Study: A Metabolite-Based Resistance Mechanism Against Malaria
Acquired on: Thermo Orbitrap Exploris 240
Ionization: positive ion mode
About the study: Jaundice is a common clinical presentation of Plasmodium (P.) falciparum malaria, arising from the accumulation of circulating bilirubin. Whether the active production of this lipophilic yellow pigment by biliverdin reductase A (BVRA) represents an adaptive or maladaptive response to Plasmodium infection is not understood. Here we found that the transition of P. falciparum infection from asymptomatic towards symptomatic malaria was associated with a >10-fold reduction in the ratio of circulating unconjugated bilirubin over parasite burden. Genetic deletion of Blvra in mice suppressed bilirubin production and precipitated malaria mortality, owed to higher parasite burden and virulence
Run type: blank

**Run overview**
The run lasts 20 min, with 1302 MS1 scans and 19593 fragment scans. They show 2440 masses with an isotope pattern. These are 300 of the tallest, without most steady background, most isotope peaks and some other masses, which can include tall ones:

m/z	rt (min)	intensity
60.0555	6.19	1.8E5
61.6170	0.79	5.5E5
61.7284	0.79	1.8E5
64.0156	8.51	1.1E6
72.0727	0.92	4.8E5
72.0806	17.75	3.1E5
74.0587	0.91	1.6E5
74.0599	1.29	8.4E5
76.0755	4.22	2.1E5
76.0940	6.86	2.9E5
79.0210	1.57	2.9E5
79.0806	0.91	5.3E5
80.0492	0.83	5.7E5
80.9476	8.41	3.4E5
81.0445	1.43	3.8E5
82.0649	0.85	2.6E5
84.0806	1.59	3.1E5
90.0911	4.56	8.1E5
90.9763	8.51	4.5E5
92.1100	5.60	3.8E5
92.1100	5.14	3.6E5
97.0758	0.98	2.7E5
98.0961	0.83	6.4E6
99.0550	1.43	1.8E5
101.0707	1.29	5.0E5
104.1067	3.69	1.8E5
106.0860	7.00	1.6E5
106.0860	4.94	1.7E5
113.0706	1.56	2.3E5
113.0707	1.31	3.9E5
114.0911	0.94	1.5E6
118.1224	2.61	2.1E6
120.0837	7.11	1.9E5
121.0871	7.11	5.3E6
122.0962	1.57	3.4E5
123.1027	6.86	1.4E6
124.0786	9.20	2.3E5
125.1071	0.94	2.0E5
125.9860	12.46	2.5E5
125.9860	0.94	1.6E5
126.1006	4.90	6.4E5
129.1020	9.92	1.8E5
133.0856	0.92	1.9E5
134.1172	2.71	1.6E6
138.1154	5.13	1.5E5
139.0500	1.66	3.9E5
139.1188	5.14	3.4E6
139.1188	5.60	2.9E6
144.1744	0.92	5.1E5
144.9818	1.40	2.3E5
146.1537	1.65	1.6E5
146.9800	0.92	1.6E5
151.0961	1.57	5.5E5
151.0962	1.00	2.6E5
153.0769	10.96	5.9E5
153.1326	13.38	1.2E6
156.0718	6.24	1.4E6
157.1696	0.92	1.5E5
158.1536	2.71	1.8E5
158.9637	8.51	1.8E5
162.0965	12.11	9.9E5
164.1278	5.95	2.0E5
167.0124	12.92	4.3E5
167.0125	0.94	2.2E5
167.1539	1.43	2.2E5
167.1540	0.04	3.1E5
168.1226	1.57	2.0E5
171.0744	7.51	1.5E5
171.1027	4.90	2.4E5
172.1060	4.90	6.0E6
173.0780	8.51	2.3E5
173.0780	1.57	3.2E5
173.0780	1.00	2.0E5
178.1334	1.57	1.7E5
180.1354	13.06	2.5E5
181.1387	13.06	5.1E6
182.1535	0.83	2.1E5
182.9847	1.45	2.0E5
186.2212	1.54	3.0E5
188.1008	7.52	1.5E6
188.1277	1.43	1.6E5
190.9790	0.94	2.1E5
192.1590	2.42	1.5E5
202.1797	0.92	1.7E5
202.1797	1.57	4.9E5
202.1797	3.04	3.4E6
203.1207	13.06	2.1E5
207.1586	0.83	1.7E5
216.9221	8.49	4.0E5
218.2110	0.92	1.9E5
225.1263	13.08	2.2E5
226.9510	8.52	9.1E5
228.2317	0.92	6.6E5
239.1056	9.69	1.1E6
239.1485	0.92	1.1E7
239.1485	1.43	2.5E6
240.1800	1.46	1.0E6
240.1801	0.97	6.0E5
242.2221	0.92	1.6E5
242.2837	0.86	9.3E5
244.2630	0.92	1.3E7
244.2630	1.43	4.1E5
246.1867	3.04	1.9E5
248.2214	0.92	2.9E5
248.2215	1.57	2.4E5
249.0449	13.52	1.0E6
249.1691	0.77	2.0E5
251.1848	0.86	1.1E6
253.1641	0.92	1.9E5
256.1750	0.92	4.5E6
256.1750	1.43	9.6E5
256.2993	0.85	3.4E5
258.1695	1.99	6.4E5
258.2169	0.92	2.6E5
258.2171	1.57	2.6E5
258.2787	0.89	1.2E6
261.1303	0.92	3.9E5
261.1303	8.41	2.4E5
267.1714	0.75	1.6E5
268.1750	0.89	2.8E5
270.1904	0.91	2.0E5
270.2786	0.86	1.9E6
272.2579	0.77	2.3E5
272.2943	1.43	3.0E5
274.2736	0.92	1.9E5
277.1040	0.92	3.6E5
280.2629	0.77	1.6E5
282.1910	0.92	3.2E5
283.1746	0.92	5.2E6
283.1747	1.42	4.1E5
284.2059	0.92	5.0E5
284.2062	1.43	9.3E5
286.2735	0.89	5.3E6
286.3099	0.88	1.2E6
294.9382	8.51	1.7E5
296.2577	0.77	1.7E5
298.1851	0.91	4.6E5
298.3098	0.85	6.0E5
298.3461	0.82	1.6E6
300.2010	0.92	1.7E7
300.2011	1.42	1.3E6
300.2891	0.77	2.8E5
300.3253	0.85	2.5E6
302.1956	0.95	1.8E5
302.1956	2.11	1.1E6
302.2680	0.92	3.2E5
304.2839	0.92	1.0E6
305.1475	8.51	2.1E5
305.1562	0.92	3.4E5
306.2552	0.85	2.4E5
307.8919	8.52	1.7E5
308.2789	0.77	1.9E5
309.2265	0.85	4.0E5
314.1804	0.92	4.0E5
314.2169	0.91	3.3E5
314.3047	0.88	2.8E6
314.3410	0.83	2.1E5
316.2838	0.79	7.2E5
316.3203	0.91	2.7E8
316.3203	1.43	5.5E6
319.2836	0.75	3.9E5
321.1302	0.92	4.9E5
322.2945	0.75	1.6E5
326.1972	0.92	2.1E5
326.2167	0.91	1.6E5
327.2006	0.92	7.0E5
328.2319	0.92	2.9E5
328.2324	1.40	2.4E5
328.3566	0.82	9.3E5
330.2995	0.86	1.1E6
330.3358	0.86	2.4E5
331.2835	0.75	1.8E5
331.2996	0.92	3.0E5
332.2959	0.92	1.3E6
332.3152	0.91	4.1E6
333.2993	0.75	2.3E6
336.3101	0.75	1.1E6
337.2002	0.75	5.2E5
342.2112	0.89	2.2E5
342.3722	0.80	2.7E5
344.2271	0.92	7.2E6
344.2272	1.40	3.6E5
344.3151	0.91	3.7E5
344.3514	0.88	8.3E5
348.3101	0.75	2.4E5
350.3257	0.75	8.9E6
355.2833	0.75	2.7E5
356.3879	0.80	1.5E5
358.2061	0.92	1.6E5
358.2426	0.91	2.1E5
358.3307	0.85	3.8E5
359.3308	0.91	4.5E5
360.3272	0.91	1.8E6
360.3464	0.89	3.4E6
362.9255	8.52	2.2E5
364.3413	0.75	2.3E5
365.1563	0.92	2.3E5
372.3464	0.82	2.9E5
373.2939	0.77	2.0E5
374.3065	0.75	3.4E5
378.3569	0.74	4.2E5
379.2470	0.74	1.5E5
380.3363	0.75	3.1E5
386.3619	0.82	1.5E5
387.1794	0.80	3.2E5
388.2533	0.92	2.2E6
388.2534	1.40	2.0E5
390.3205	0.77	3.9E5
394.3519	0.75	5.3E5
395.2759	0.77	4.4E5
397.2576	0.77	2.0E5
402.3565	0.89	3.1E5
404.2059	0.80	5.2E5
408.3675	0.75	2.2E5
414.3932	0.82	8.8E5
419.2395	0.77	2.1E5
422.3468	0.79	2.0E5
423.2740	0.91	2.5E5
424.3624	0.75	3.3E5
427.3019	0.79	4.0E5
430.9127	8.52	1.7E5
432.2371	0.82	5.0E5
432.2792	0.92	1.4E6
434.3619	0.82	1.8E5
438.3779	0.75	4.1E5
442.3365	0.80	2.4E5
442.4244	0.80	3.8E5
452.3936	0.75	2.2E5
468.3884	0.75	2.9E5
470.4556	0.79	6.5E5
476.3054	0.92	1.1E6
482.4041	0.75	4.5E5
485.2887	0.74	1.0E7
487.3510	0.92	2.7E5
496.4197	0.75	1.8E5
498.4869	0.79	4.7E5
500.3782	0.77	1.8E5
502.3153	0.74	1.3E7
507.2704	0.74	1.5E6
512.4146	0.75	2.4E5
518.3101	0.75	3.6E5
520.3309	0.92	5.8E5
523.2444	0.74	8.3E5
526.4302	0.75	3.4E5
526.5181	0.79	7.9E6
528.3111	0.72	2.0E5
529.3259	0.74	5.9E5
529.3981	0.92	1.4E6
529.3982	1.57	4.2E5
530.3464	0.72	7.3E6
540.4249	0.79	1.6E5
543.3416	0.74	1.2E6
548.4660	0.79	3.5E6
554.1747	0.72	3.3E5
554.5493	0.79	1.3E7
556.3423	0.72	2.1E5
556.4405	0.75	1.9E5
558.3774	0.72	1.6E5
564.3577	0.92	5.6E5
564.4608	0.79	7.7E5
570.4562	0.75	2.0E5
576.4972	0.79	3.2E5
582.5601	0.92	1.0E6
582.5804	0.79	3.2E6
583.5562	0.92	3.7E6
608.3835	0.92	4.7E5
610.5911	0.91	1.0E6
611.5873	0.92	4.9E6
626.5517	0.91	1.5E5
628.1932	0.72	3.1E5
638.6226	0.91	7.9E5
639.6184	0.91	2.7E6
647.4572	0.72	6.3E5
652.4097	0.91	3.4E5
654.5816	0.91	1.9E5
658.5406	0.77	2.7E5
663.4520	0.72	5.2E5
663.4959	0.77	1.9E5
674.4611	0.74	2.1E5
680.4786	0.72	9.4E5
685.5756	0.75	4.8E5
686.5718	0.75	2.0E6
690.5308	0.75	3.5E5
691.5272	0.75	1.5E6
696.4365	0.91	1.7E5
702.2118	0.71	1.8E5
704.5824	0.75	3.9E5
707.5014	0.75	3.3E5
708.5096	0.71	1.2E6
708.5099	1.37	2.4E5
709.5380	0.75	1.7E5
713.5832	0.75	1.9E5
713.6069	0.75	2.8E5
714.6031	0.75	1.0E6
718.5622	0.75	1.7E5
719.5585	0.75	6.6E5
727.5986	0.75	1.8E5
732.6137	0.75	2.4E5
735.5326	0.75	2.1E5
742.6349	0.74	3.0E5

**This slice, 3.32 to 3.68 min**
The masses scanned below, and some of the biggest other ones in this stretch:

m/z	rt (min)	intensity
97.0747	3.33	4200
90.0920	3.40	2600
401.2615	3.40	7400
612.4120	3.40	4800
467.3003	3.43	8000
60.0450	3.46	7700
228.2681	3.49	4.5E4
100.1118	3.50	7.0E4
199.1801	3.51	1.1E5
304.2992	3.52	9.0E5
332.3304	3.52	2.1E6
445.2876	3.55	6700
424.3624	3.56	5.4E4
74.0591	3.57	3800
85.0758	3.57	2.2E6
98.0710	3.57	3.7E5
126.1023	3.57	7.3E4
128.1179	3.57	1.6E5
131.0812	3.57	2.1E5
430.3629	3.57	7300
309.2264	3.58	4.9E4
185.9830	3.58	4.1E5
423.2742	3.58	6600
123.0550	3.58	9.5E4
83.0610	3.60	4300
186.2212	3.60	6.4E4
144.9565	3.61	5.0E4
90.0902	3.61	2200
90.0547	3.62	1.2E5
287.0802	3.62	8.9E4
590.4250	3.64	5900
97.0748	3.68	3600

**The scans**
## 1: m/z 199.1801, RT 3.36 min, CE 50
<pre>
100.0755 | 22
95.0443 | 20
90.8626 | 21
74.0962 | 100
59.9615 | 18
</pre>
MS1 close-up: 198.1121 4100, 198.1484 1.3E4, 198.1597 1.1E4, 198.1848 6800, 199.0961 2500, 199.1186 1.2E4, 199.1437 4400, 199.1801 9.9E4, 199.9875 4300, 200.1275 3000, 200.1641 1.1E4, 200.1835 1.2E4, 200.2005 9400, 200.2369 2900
Composition C11H23N2O+; not identified further. Confidence 0.94. Likely class: Organic carbonic acids and derivatives.
Ranked candidates for C11H22N2O [M+H]+:
- 3-cyclohexyl-1,1-diethylurea, CCN(CC)C(=O)NC1CCCCC1 0.26
- not listed 0.74

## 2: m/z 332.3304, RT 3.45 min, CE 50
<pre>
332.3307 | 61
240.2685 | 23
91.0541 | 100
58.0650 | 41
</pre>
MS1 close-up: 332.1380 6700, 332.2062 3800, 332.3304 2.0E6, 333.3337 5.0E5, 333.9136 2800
Assigned ions: 240.2685 C16H34N+, 91.0541 C7H7+, 58.0650 C3H8N+. Benzyl-dimethyl-tetradecylammonium, CCCCCCCCCCCCCC[N+](C)(C)Cc1ccccc1 or a close isomer (C23H42N, [M]+). Confidence 0.97. Likely class: Benzene and substituted derivatives.

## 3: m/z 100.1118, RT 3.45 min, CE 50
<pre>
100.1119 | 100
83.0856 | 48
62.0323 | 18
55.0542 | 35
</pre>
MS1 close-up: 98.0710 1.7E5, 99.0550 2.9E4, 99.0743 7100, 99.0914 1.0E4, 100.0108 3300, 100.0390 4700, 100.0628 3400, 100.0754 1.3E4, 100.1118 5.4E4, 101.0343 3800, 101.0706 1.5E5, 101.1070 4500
Composition C6H14N+; not identified further. Confidence 1.00.

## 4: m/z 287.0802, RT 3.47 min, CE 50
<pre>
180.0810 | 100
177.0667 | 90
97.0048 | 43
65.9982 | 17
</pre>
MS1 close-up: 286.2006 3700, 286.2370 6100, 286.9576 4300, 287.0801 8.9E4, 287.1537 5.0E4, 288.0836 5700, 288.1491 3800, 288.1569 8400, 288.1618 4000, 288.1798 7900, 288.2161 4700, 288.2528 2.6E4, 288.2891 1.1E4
Best ion formula, uncertain: C9H21O6P2+. A better scan would help confirm this. Confidence 0.81.

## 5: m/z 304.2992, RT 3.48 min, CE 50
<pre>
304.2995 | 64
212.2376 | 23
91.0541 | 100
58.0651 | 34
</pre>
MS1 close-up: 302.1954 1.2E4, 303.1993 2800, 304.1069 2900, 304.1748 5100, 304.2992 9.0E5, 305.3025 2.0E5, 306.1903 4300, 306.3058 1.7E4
Composition C21H38N+; not identified further. Confidence 1.00. Likely class: Benzene and substituted derivatives.

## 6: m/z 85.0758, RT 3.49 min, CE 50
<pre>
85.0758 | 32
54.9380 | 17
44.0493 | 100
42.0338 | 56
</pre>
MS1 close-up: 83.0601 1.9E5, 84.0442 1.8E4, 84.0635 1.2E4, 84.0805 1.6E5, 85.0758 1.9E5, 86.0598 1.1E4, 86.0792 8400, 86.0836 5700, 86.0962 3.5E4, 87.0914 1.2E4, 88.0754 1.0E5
Fragments: 44.0493 C2H6N+, 42.0338 C2H4N+. Composition C4H9N2+; not identified further. Confidence 0.90.

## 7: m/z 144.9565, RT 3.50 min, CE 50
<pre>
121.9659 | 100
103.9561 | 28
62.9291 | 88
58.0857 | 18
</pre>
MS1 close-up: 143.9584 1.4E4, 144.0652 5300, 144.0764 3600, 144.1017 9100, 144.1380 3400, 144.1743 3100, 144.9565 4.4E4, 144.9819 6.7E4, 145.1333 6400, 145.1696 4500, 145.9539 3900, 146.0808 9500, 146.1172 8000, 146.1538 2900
Reads as inorganic or metal-containing ion. Confidence 0.80. The spectrum may be mixed.

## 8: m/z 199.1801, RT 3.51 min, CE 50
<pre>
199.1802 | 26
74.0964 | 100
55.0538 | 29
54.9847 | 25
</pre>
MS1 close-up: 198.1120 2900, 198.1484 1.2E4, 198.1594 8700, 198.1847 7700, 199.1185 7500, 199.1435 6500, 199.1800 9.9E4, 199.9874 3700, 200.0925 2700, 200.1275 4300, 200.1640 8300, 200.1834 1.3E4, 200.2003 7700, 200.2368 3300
Composition C11H23N2O+; not identified further. Confidence 0.94.
Ranked candidates for C11H22N2O [M+H]+:
- 3-cyclohexyl-1,1-diethylurea, CCN(CC)C(=O)NC1CCCCC1 0.18
- 2-[[(E)-but-2-enyl]amino]-N,N-diethylpropanamide, CC=CCNC(C)C(=O)N(CC)CC 0.05
- not listed 0.77

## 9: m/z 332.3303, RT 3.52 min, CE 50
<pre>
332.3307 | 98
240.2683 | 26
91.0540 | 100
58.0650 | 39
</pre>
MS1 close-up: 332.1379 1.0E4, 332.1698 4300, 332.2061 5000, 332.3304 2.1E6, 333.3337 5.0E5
Benzyl-dimethyl-tetradecylammonium, CCCCCCCCCCCCCC[N+](C)(C)Cc1ccccc1 or a close isomer (C23H42N, [M]+). Confidence 0.97. Likely class: Benzene and substituted derivatives.

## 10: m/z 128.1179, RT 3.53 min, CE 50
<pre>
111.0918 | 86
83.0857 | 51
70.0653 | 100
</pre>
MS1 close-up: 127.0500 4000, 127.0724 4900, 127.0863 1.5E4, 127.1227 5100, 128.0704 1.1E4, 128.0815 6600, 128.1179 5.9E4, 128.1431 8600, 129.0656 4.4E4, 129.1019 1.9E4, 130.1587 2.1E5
Mass differences fit NH3 to 111.0918. C6H14N3+; most likely C6H13N3 as [M+H]+. No structure assigned. Confidence 0.72.

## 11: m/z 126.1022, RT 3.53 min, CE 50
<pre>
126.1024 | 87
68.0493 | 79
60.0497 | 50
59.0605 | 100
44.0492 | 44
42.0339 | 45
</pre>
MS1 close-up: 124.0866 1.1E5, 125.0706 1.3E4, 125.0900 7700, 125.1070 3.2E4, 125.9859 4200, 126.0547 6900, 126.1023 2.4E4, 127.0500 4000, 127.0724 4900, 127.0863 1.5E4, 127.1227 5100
C6H12N3+; most likely C6H11N3 as [M+H]+. No structure assigned. Confidence 0.96.

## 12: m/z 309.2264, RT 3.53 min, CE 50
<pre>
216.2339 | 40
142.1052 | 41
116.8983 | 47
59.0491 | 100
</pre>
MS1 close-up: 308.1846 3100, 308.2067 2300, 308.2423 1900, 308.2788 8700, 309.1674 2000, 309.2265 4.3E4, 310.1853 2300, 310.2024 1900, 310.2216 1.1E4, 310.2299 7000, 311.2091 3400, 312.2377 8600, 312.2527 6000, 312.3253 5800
Composition C15H33O6+; not identified further. A better scan would help confirm this. Much of the strong signal is not assigned to this ion.

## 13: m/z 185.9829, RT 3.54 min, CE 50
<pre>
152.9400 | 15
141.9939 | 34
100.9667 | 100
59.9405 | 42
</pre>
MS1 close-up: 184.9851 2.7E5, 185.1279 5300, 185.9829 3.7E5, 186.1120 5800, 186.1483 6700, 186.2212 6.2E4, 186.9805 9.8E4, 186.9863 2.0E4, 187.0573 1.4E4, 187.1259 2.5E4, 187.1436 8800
Reads as inorganic or metal-containing ion. A better scan would help confirm this. Confidence 0.78.

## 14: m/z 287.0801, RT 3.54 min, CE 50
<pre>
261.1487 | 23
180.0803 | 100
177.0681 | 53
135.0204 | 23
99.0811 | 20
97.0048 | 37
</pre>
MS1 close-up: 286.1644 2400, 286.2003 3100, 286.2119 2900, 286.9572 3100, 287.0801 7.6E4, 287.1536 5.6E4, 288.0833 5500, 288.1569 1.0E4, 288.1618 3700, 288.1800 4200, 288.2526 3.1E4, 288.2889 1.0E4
Best ion formula, uncertain: C9H21O6P2+. A better scan would help confirm this. Confidence 0.70.

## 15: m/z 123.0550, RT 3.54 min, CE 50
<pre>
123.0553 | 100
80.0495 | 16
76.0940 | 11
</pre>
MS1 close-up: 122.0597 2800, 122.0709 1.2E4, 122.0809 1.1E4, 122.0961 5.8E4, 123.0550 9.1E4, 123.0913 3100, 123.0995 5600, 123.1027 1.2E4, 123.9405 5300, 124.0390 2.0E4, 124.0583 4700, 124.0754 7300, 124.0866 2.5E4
Mass differences fit HNCO to 80.0495. C6H7N2O+; most likely C6H6N2O as [M+H]+. No structure assigned. A better scan would help confirm this. Confidence 0.79.
Ranked candidates for C6H6N2O [M+H]+:
- Nicotinamide, NC(=O)c1cccnc1 0.44
- Isonicotinamide, NC(=O)c1ccncc1 0.12
- CC1=NNC(=O)C12C=C2 (in silico) 0.03
- not listed 0.41

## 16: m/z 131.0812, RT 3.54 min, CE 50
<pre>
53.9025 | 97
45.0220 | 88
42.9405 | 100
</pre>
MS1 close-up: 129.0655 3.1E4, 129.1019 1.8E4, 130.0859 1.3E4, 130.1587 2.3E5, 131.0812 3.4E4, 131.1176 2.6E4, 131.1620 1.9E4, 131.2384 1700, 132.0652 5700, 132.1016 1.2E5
Best ion formula, uncertain: C5H11N2O2+. A better scan would help confirm this. The spectrum may be mixed.

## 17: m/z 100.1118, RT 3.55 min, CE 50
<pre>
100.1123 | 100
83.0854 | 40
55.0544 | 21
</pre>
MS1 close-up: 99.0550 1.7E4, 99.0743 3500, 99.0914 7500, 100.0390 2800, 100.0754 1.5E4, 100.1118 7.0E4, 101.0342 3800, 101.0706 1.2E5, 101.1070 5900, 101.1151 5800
Assigned ions: 83.0854 C6H11+, 55.0544 C4H7+. Composition C6H14N+; not identified further. Confidence 1.00.

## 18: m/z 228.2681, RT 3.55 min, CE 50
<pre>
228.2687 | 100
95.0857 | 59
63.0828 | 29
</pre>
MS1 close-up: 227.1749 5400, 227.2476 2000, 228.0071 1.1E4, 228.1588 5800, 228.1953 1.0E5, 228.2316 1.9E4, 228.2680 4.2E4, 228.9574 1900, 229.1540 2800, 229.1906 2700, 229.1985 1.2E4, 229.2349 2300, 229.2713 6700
Composition C15H34N+; not identified further. A better scan would help confirm this. The spectrum may be mixed.

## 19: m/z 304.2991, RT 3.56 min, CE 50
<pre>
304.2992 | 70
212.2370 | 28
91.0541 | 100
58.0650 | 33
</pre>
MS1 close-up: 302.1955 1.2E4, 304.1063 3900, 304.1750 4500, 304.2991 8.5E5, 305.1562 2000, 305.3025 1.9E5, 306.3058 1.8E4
Benzododecinium, CCCCCCCCCCCC[N+](C)(C)Cc1ccccc1 or a close isomer (C21H38N, [M]+). Confidence 0.97. Likely class: Benzene and substituted derivatives.

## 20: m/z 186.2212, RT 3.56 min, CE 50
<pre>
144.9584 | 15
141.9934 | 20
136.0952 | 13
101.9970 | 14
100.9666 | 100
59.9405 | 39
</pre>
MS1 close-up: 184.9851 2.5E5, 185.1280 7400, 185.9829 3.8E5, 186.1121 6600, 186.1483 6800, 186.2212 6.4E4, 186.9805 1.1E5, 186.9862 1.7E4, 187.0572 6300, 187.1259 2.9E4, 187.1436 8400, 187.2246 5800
Best ion formula, uncertain: C12H28N+. A better scan would help confirm this. Much of the strong signal is not assigned to this ion. The spectrum may be mixed.

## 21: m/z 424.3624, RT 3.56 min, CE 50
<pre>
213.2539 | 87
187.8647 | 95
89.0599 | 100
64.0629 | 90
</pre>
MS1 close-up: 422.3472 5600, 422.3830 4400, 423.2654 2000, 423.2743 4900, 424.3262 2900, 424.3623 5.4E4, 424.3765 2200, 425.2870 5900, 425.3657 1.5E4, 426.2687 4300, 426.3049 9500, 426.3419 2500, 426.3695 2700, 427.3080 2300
Best ion formula, uncertain: C22H50NO6+. A better scan would help confirm this. Much of the strong signal is not assigned to this ion.

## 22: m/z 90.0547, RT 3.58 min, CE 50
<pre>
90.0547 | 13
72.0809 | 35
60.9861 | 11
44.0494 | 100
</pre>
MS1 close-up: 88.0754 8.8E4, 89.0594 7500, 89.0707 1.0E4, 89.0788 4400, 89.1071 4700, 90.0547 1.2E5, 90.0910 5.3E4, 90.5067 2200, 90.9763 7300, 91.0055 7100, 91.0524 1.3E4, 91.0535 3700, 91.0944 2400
Mass differences fit CH2O2 to 44.0494. Best ion formula, uncertain: C3H8NO2+. Confidence 0.89.

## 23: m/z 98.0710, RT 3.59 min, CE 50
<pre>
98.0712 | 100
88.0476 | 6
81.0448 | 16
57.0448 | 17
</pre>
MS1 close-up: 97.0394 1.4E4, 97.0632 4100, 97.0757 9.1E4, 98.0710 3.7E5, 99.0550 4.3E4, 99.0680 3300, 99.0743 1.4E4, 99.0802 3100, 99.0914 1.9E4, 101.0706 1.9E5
Composition C4H8N3+; not identified further. Confidence 0.98.

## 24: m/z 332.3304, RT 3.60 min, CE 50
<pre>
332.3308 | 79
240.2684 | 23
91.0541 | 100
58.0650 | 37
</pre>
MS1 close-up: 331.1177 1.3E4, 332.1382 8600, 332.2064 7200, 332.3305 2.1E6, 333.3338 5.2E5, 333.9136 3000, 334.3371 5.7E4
Benzyl-dimethyl-tetradecylammonium, CCCCCCCCCCCCCC[N+](C)(C)Cc1ccccc1 or a close isomer (C23H42N, [M]+). Confidence 0.97. Likely class: Benzene and substituted derivatives.

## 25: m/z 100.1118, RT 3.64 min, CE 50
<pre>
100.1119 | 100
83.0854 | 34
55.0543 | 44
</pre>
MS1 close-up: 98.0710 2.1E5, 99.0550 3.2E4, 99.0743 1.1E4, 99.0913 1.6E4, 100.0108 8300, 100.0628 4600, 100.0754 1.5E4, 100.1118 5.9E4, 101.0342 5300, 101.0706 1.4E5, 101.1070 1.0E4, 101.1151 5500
Composition C6H14N+; not identified further. Confidence 1.00.

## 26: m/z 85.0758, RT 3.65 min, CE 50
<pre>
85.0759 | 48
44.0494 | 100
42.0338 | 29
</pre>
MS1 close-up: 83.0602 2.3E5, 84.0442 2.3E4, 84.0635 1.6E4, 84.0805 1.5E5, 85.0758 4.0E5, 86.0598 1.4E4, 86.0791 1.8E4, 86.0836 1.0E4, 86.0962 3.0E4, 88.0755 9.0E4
Fragments: 44.0494 C2H6N+, 42.0338 C2H4N+. Composition C4H9N2+; not identified further. Confidence 0.98.

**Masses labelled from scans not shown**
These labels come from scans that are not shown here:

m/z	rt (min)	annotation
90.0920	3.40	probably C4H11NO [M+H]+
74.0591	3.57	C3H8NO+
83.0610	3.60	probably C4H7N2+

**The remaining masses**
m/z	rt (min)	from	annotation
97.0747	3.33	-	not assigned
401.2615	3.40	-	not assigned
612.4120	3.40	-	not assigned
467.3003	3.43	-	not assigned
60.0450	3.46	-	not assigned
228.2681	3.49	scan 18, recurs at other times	probably C15H34N+ (the spectrum may be mixed) (perhaps background, or a peak's tail)
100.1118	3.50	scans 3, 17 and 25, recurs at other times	C6H14N+ (perhaps background, or a peak's tail)
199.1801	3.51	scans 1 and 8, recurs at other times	C11H23N2O+ (perhaps background, or a peak's tail)
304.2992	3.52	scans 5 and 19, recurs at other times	Benzododecinium or an isomer, C21H38N [M]+, usually a lab contaminant (perhaps background, or a peak's tail)
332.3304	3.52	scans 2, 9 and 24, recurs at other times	Benzyl-dimethyl-tetradecylammonium or an isomer, C23H42N [M]+, usually a lab contaminant (perhaps background, or a peak's tail)
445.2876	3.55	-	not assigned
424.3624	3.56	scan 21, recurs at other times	tentatively C22H50NO6+ (the spectrum may be mixed) (perhaps background, or a peak's tail)
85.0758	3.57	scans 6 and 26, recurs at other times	C4H9N2+ (perhaps background, or a peak's tail)
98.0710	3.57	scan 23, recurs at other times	C4H8N3+ (perhaps background, or a peak's tail)
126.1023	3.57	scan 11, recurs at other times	probably C6H11N3 [M+H]+ (perhaps background, or a peak's tail)
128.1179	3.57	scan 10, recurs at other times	probably C6H13N3 [M+H]+ (perhaps background, or a peak's tail)
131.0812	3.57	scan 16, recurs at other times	tentatively C5H11N2O2+ (the spectrum may be mixed) (perhaps background, or a peak's tail)
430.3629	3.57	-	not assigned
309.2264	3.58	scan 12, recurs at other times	probably C15H33O6+ (the spectrum may be mixed) (perhaps background, or a peak's tail)
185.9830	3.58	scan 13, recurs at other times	probably an inorganic or metal-containing ion (perhaps background, or a peak's tail)
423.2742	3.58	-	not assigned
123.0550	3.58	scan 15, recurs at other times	probably C6H6N2O [M+H]+ (perhaps background, or a peak's tail)
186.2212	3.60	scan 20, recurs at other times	tentatively C12H28N+ (the spectrum may be mixed) (perhaps background, or a peak's tail)
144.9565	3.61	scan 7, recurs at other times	probably an inorganic or metal-containing ion (perhaps background, or a peak's tail)
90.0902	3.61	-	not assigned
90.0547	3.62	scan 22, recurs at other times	tentatively C3H8NO2+ (perhaps background, or a peak's tail)
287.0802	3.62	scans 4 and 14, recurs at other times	tentatively C9H21O6P2+ (perhaps background, or a peak's tail)
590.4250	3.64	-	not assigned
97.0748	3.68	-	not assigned